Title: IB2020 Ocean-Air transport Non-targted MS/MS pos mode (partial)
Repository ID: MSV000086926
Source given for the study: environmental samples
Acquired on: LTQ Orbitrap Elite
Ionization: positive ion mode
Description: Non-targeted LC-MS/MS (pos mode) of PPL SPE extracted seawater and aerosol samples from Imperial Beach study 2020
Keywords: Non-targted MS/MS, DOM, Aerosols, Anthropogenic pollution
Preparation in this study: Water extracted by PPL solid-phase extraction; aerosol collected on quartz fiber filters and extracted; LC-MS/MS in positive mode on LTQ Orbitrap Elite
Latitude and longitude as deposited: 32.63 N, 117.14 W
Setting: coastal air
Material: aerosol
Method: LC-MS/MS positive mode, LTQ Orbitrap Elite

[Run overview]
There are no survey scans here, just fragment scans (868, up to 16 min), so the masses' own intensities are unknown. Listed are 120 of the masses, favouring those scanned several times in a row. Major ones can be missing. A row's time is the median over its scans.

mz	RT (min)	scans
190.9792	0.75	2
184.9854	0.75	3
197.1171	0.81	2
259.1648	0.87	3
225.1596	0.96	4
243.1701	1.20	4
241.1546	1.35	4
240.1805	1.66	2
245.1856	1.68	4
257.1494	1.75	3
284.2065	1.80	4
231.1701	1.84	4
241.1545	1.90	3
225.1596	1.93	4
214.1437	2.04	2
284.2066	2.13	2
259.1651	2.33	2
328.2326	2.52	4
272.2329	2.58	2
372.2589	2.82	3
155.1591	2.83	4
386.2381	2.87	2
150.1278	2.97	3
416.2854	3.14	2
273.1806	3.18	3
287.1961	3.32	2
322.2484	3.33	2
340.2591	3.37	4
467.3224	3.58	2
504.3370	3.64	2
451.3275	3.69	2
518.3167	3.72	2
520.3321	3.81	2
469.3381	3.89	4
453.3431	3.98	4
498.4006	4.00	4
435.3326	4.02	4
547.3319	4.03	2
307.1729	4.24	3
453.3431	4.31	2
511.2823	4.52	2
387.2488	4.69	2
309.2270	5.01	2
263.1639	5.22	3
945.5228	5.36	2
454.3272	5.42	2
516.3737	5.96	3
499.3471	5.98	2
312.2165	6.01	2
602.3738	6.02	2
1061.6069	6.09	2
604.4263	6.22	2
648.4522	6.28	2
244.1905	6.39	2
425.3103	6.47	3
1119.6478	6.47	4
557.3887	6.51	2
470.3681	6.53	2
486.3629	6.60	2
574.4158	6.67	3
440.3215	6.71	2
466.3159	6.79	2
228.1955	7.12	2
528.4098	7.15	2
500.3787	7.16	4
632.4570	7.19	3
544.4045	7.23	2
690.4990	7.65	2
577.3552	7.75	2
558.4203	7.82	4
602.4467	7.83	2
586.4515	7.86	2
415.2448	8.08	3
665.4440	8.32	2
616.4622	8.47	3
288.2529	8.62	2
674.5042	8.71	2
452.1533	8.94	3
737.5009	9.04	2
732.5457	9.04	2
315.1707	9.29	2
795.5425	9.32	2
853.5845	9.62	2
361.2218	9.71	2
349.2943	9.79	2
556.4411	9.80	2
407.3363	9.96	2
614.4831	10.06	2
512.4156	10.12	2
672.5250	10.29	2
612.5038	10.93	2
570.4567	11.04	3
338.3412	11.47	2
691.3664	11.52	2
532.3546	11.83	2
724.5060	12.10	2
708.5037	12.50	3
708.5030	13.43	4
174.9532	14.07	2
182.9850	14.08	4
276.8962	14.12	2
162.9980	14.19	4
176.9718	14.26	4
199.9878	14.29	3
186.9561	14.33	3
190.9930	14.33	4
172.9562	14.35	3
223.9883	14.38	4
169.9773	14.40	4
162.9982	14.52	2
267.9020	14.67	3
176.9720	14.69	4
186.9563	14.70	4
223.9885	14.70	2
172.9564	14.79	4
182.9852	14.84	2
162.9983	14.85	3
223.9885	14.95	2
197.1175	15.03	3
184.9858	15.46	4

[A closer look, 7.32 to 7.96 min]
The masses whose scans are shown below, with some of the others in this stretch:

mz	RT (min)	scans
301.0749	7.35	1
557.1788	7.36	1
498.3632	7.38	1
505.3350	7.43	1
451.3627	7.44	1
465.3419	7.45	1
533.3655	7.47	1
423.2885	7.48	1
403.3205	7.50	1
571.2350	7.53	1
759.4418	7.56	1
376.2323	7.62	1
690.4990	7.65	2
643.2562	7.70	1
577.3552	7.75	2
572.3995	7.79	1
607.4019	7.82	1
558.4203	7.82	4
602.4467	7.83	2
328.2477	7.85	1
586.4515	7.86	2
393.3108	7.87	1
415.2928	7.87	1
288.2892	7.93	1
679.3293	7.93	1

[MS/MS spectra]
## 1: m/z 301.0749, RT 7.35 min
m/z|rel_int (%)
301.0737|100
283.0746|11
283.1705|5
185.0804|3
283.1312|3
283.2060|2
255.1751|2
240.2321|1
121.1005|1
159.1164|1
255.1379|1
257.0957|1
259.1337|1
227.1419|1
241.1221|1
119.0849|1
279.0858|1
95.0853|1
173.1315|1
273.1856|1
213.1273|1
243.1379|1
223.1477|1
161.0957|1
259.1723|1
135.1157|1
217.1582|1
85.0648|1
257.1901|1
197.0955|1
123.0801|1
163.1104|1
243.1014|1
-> Fragments with one fitting formula: 159.1164 C12H15+, 121.1005 C9H13+, 119.0849 C9H11+, 95.0853 C7H11+.

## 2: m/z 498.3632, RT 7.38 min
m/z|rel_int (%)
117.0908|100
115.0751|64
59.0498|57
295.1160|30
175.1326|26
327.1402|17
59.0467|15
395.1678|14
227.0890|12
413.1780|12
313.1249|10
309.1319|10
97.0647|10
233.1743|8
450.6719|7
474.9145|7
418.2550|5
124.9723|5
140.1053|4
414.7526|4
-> Likely formula C24H48O9 ([M+NH4]+, ion C24H52NO9+). This scan alone may not settle the call. Estimated probability 0.82.
Peak formulas, by exact mass: m/z 59.0498 C3H7O+; m/z 97.0647 C6H9O+; m/z 115.0751 C6H11O2+; m/z 117.0908 C6H13O2+; m/z 175.1326 C9H19O3+; m/z 233.1743 C12H25O4+

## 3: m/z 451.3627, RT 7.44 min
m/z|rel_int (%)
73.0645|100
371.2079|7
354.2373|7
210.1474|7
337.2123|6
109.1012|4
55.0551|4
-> Candidate ion formulas, none certain: C24H51O7+ 0.56. Top candidate: [M+H]+ of C24H50O7. Assuming C24H51O7+: fragments: 109.1012 C8H13+, 73.0645 C4H9O+, 55.0551 C4H7+.

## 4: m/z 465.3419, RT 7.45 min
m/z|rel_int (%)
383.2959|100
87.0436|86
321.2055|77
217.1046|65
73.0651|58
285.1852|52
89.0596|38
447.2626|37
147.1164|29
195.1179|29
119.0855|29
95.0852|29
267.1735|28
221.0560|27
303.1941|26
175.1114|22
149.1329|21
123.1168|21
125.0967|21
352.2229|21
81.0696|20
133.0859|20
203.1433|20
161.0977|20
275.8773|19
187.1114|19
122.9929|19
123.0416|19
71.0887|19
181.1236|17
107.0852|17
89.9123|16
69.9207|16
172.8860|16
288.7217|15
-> Ion formula probably C24H49O8+. This ion alone may not settle the call.

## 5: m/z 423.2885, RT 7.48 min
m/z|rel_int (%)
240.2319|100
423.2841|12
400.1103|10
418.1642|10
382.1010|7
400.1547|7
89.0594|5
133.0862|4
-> Likely formula C20H42N2O5S ([M+H]+, ion C20H43N2O5S+). Estimated probability 0.75.
Possible structures for C20H42N2O5S [M+H]+ (probability): CCCCCCCCCCCC(=O)NCCC[N+](C)(C)CC(O)CS(=O)(=O)[O-]: 43%; none of these: 57%
Peak formulas, by exact mass: m/z 240.2319 C15H30NO+; m/z 423.2841 C20H43N2O5S+ precursor

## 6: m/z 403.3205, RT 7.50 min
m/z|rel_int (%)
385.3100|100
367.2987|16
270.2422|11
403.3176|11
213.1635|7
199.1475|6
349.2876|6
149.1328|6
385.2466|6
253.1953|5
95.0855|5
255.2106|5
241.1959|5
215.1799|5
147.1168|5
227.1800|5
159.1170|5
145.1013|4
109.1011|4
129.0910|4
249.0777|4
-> Ion formula C26H43O3+; adduct and structure open. Estimated probability 1.00.
Peak formulas, by exact mass: m/z 95.0855 C7H11+; m/z 109.1011 C8H13+; m/z 129.0910 C7H13O2+; m/z 145.1013 C11H13+; m/z 147.1168 C11H15+; m/z 149.1328 C11H17+; m/z 159.1170 C12H15+; m/z 199.1475 C15H19+; m/z 213.1635 C16H21+; m/z 255.2106 C19H27+; m/z 349.2876 C26H37+; m/z 367.2987 C26H39O+; m/z 385.3100 C26H41O2+; m/z 403.3176 C26H43O3+ precursor

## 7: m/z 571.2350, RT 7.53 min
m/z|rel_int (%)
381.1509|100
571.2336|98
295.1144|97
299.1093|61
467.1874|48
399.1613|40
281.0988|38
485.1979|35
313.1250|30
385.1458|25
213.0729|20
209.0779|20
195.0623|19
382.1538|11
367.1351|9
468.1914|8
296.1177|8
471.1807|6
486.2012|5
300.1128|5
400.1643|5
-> Likely formula C25H40O13 ([M+Na]+, ion C25H40NaO13+). Estimated probability 0.95. Likely class: Carboxylic acids and derivatives.
Possible structures for C25H40O13 [M+Na]+ (probability): COC(=O)CC(C)OC(=O)CC(C)OC(=O)CC(C)OC(=O)CC(C)OC(=O)CC(C)OC(=O)CC(C)O (in silico): 18%; CCC(O)C(=O)OC(CC)C(=O)OC(CC)C(=O)OC(CC)C(=O)OC(CC)C(=O)OC(CC)C(=O)OC: 4%; none of these: 78%
Peak formulas, by exact mass: m/z 195.0623 C8H12NaO4+; m/z 209.0779 C9H14NaO4+; m/z 213.0729 C8H14NaO5+; m/z 281.0988 C12H18NaO6+; m/z 295.1144 C13H20NaO6+; m/z 299.1093 C12H20NaO7+; m/z 313.1250 C13H22NaO7+; m/z 367.1351 C16H24NaO8+; m/z 381.1509 C17H26NaO8+; m/z 385.1458 C16H26NaO9+; m/z 399.1613 C17H28NaO9+; m/z 467.1874 C21H32NaO10+; m/z 485.1979 C21H34NaO11+; m/z 571.2336 C25H40NaO13+ precursor

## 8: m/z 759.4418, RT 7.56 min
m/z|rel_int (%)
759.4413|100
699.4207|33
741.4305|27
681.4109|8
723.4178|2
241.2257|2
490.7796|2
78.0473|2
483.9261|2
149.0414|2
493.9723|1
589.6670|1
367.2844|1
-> Losses from the precursor: H2O to 741.4305, C2H4O2 to 699.4207.

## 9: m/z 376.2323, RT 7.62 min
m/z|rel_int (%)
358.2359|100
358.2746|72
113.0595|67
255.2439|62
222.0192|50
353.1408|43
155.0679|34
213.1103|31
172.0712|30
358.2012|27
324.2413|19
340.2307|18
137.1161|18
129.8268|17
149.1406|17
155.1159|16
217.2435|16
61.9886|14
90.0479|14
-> Fragments with one fitting formula: 172.0712 C6H10N3O3+, 113.0595 C6H9O2+.

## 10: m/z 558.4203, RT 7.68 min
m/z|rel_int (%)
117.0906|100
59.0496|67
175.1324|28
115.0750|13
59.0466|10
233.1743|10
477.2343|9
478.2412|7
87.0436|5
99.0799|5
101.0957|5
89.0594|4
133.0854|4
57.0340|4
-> [M+NH4]+ of C27H56O10; best candidate, uncertain: PPG (9), CC(O)COC(C)COC(C)COC(C)COC(C)COC(C)COC(C)COC(C)COC(C)CO. Estimated probability 0.69.
Possible structures for C27H56O10 [M+NH4]+ (probability): PPG (9), CC(O)COC(C)COC(C)COC(C)COC(C)COC(C)COC(C)COC(C)COC(C)CO: 69%; none of these: 31%
Peak formulas, by exact mass: m/z 57.0340 C3H5O+; m/z 59.0496 C3H7O+; m/z 87.0436 C4H7O2+; m/z 89.0594 C4H9O2+; m/z 99.0799 C6H11O+; m/z 101.0957 C6H13O+; m/z 115.0750 C6H11O2+; m/z 117.0906 C6H13O2+; m/z 133.0854 C6H13O3+; m/z 175.1324 C9H19O3+; m/z 233.1743 C12H25O4+

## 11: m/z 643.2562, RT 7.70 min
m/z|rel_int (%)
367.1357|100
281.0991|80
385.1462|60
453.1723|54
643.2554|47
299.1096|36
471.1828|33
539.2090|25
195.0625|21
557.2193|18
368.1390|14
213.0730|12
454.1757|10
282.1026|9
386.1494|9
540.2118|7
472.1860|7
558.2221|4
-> [M+Na]+ of C28H44O15, probably CC(O)CC(=O)OC(C)CC(=O)OC(C)CC(=O)OC(C)CC(=O)OC(C)CC(=O)OC(C)CC(=O)OC(C)CC(=O)O. Estimated probability 0.80.
Possible structures for C28H44O15 [M+Na]+ (probability): CC(O)CC(=O)OC(C)CC(=O)OC(C)CC(=O)OC(C)CC(=O)OC(C)CC(=O)OC(C)CC(=O)OC(C)CC(=O)O: 80%; none of these: 20%
Peak formulas, by exact mass: m/z 195.0625 C8H12NaO4+; m/z 213.0730 C8H14NaO5+; m/z 281.0991 C12H18NaO6+; m/z 299.1096 C12H20NaO7+; m/z 367.1357 C16H24NaO8+; m/z 385.1462 C16H26NaO9+; m/z 453.1723 C20H30NaO10+; m/z 471.1828 C20H32NaO11+; m/z 539.2090 C24H36NaO12+; m/z 557.2193 C24H38NaO13+; m/z 643.2554 C28H44NaO15+ precursor

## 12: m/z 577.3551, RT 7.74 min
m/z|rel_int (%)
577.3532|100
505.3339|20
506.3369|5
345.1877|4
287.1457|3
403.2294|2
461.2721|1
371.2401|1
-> Likely formula C27H54O11 ([M+Na]+, ion C27H54NaO11+). Estimated probability 0.85.
Possible structures for C27H54O11 [M+Na]+ (probability): CC(O)COC(C)COC(C)COC(C)COC(C)COC(C)COC(C)COC(C)COCCC(=O)O: 29%; CCCCCCCCOCCOCCOCCOCCOCCOCCOCCOCCOCCC(=O)O: 27%; none of these: 44%
Peak formulas, by exact mass: m/z 287.1457 C12H24NaO6+; m/z 345.1877 C15H30NaO7+; m/z 371.2401 C18H36NaO6+; m/z 403.2294 C18H36NaO8+; m/z 461.2721 C21H42NaO9+; m/z 505.3339 C24H50NaO9+; m/z 577.3532 C27H54NaO11+ precursor

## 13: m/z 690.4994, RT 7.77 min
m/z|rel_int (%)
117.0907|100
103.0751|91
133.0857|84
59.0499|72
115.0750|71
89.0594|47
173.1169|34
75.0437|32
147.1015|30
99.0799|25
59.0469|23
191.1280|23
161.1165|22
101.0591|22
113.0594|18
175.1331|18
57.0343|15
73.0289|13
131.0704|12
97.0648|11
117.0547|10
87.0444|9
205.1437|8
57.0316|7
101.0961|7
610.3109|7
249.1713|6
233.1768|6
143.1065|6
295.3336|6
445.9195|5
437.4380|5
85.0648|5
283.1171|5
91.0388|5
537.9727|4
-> Likely formula C33H68O13 ([M+NH4]+, ion C33H72NO13+). Estimated probability 0.77.
Peak formulas, by exact mass: m/z 57.0343 C3H5O+; m/z 59.0499 C3H7O+; m/z 73.0289 C3H5O2+; m/z 75.0437 C3H7O2+; m/z 85.0648 C5H9O+; m/z 87.0444 C4H7O2+; m/z 89.0594 C4H9O2+; m/z 91.0388 C3H7O3+; m/z 97.0648 C6H9O+; m/z 99.0799 C6H11O+; m/z 101.0591 C5H9O2+; m/z 101.0961 C6H13O+; m/z 103.0751 C5H11O2+; m/z 113.0594 C6H9O2+; m/z 115.0750 C6H11O2+; m/z 117.0547 C5H9O3+; m/z 117.0907 C6H13O2+; m/z 131.0704 C6H11O3+; m/z 133.0857 C6H13O3+; m/z 143.1065 C8H15O2+; m/z 147.1015 C7H15O3+; m/z 161.1165 C8H17O3+; m/z 173.1169 C9H17O3+; m/z 175.1331 C9H19O3+; m/z 191.1280 C9H19O4+; m/z 205.1437 C10H21O4+; m/z 283.1171 C14H19O6+

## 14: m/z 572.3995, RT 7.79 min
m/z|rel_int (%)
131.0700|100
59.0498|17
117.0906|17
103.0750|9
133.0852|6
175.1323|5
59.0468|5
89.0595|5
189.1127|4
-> Appears at about the same time as scan 12, and the two masses fit one molecule, C27H54O11, as [M+Na]+ there and [M+NH4]+ here. So this ion is probably C27H58NO11+.
Possible structures for C27H54O11 [M+NH4]+ (probability): CC(O)COC(C)COC(C)COC(C)COC(C)COC(C)COC(C)COC(C)COC(C)C(=O)O (in silico): 21%; CC(O)COC(C)COC(C)COC(C)C(=O)OC(C)COC(C)COC(C)COC(C)COC(C)CO: 6%; CC(O)COC(C)COC(C)COC(C)COC(C)COC(C)COC(C)COC(C)COCCC(=O)O: 4%; none of these: 69%
Peak formulas, by exact mass: m/z 59.0498 C3H7O+; m/z 89.0595 C4H9O2+; m/z 103.0750 C5H11O2+; m/z 117.0906 C6H13O2+; m/z 131.0700 C6H11O3+; m/z 133.0852 C6H13O3+; m/z 175.1323 C9H19O3+

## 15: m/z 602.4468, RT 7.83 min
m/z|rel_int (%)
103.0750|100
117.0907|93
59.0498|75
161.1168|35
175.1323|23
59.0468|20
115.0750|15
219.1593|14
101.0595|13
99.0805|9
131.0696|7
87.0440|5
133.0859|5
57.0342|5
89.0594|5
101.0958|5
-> Likely formula C29H60O11 ([M+NH4]+, ion C29H64NO11+). Estimated probability 0.97.
Peak formulas, by exact mass: m/z 57.0342 C3H5O+; m/z 59.0498 C3H7O+; m/z 87.0440 C4H7O2+; m/z 89.0594 C4H9O2+; m/z 99.0805 C6H11O+; m/z 101.0595 C5H9O2+; m/z 101.0958 C6H13O+; m/z 103.0750 C5H11O2+; m/z 115.0750 C6H11O2+; m/z 117.0907 C6H13O2+; m/z 131.0696 C6H11O3+; m/z 133.0859 C6H13O3+; m/z 161.1168 C8H17O3+; m/z 175.1323 C9H19O3+; m/z 219.1593 C11H23O4+

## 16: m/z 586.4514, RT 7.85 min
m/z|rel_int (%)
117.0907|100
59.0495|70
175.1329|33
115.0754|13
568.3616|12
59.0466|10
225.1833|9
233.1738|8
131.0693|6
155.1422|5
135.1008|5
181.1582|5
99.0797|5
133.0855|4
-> Likely formula C29H60O10 ([M+NH4]+, ion C29H64NO10+). Estimated probability 0.72.
Possible structures for C29H60O10 [M+NH4]+ (probability): CCOCC(C)OCC(C)OCC(C)OCC(C)OCC(C)OCC(C)OCC(C)OCC(C)OCC(C)O: 7%; CCOC(C)COC(C)COC(C)COC(C)COC(C)COC(C)COC(C)COC(C)COC(C)CO: 7%; none of these: 86%
Peak formulas, by exact mass: m/z 59.0495 C3H7O+; m/z 99.0797 C6H11O+; m/z 115.0754 C6H11O2+; m/z 117.0907 C6H13O2+; m/z 131.0693 C6H11O3+; m/z 133.0855 C6H13O3+; m/z 135.1008 C6H15O3+; m/z 155.1422 C10H19O+; m/z 175.1329 C9H19O3+; m/z 181.1582 C12H21O+; m/z 225.1833 C14H25O2+; m/z 233.1738 C12H25O4+

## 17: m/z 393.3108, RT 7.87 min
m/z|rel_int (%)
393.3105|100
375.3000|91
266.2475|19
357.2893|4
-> Ion formula C23H41N2O3+; adduct and structure open. Estimated probability 0.99.
Peak formulas, by exact mass: m/z 266.2475 C17H32NO+; m/z 357.2893 C23H37N2O+; m/z 375.3000 C23H39N2O2+; m/z 393.3105 C23H41N2O3+ precursor

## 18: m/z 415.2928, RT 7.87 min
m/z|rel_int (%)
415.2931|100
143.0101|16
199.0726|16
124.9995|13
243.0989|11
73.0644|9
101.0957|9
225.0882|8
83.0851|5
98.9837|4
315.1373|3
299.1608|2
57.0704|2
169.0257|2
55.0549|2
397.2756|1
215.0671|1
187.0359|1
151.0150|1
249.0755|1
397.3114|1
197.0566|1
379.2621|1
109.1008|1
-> Ion formula C23H40N2NaO3+; adduct and structure open. This ion alone may not settle the call. Estimated probability 0.97.
Peak formulas, by exact mass: m/z 55.0549 C4H7+; m/z 57.0704 C4H9+; m/z 73.0644 C4H9O+; m/z 83.0851 C6H11+; m/z 101.0957 C6H13O+; m/z 109.1008 C8H13+; m/z 143.0101 C7H4NaO2+; m/z 187.0359 C9H8NaO3+; m/z 199.0726 C11H12NaO2+; m/z 215.0671 C11H12NaO3+; m/z 243.0989 C13H16NaO3+; m/z 299.1608 C17H24NaO3+; m/z 415.2931 C23H40N2NaO3+ precursor

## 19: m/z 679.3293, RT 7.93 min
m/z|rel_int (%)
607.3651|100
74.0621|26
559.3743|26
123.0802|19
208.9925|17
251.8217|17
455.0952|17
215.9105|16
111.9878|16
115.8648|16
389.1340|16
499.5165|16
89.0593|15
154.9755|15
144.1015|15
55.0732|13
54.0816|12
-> Fragments with one fitting formula: 144.1015 C7H14NO2+, 123.0802 C8H11O+, 89.0593 C4H9O2+.

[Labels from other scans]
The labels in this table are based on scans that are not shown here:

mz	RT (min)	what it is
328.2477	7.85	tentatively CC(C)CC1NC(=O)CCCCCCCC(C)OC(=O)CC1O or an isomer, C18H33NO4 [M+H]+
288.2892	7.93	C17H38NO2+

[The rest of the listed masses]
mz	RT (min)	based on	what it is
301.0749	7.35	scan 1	not assigned
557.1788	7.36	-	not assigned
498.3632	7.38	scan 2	probably C24H48O9 [M+NH4]+
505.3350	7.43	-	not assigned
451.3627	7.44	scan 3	not assigned
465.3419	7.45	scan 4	tentatively C24H49O8+
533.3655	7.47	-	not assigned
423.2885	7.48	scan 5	probably C20H42N2O5S [M+H]+
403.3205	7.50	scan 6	C26H43O3+
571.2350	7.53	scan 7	probably C25H40O13 [M+Na]+
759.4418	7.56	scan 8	not assigned
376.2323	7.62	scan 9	not assigned
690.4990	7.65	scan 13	probably C33H68O13 [M+NH4]+
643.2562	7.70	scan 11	likely CC(O)CC(=O)OC(C)CC(=O)OC(C)CC(=O)OC(C)CC(=O)OC(C)CC(=O)OC(C)CC(=O)OC(C)CC(=O)O, C28H44O15 [M+Na]+, usually a lab contaminant
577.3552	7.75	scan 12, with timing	probably [M+Na]+ of the molecule that gives 572.3995 (C27H54O11)
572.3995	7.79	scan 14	probably C27H54O11 [M+NH4]+
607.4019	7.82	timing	probably [M+Na]+ of the molecule that gives 602.4467 (C29H60O11)
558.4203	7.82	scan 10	tentatively PPG (9), C27H56O10 [M+NH4]+, usually a lab contaminant
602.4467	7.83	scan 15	probably C29H60O11 [M+NH4]+
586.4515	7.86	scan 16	probably C29H60O10 [M+NH4]+
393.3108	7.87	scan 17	C23H41N2O3+
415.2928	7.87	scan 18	probably C23H40N2NaO3+
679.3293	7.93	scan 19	not assigned

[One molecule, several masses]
- At 7.79 min, 2 masses probably come from one molecule, C27H54O11: 572.3995 [M+NH4]+ and 577.3552 [M+Na]+.
- At 7.83 min, 2 masses probably come from one molecule, C29H60O11: 602.4467 [M+NH4]+ and 607.4019 [M+Na]+.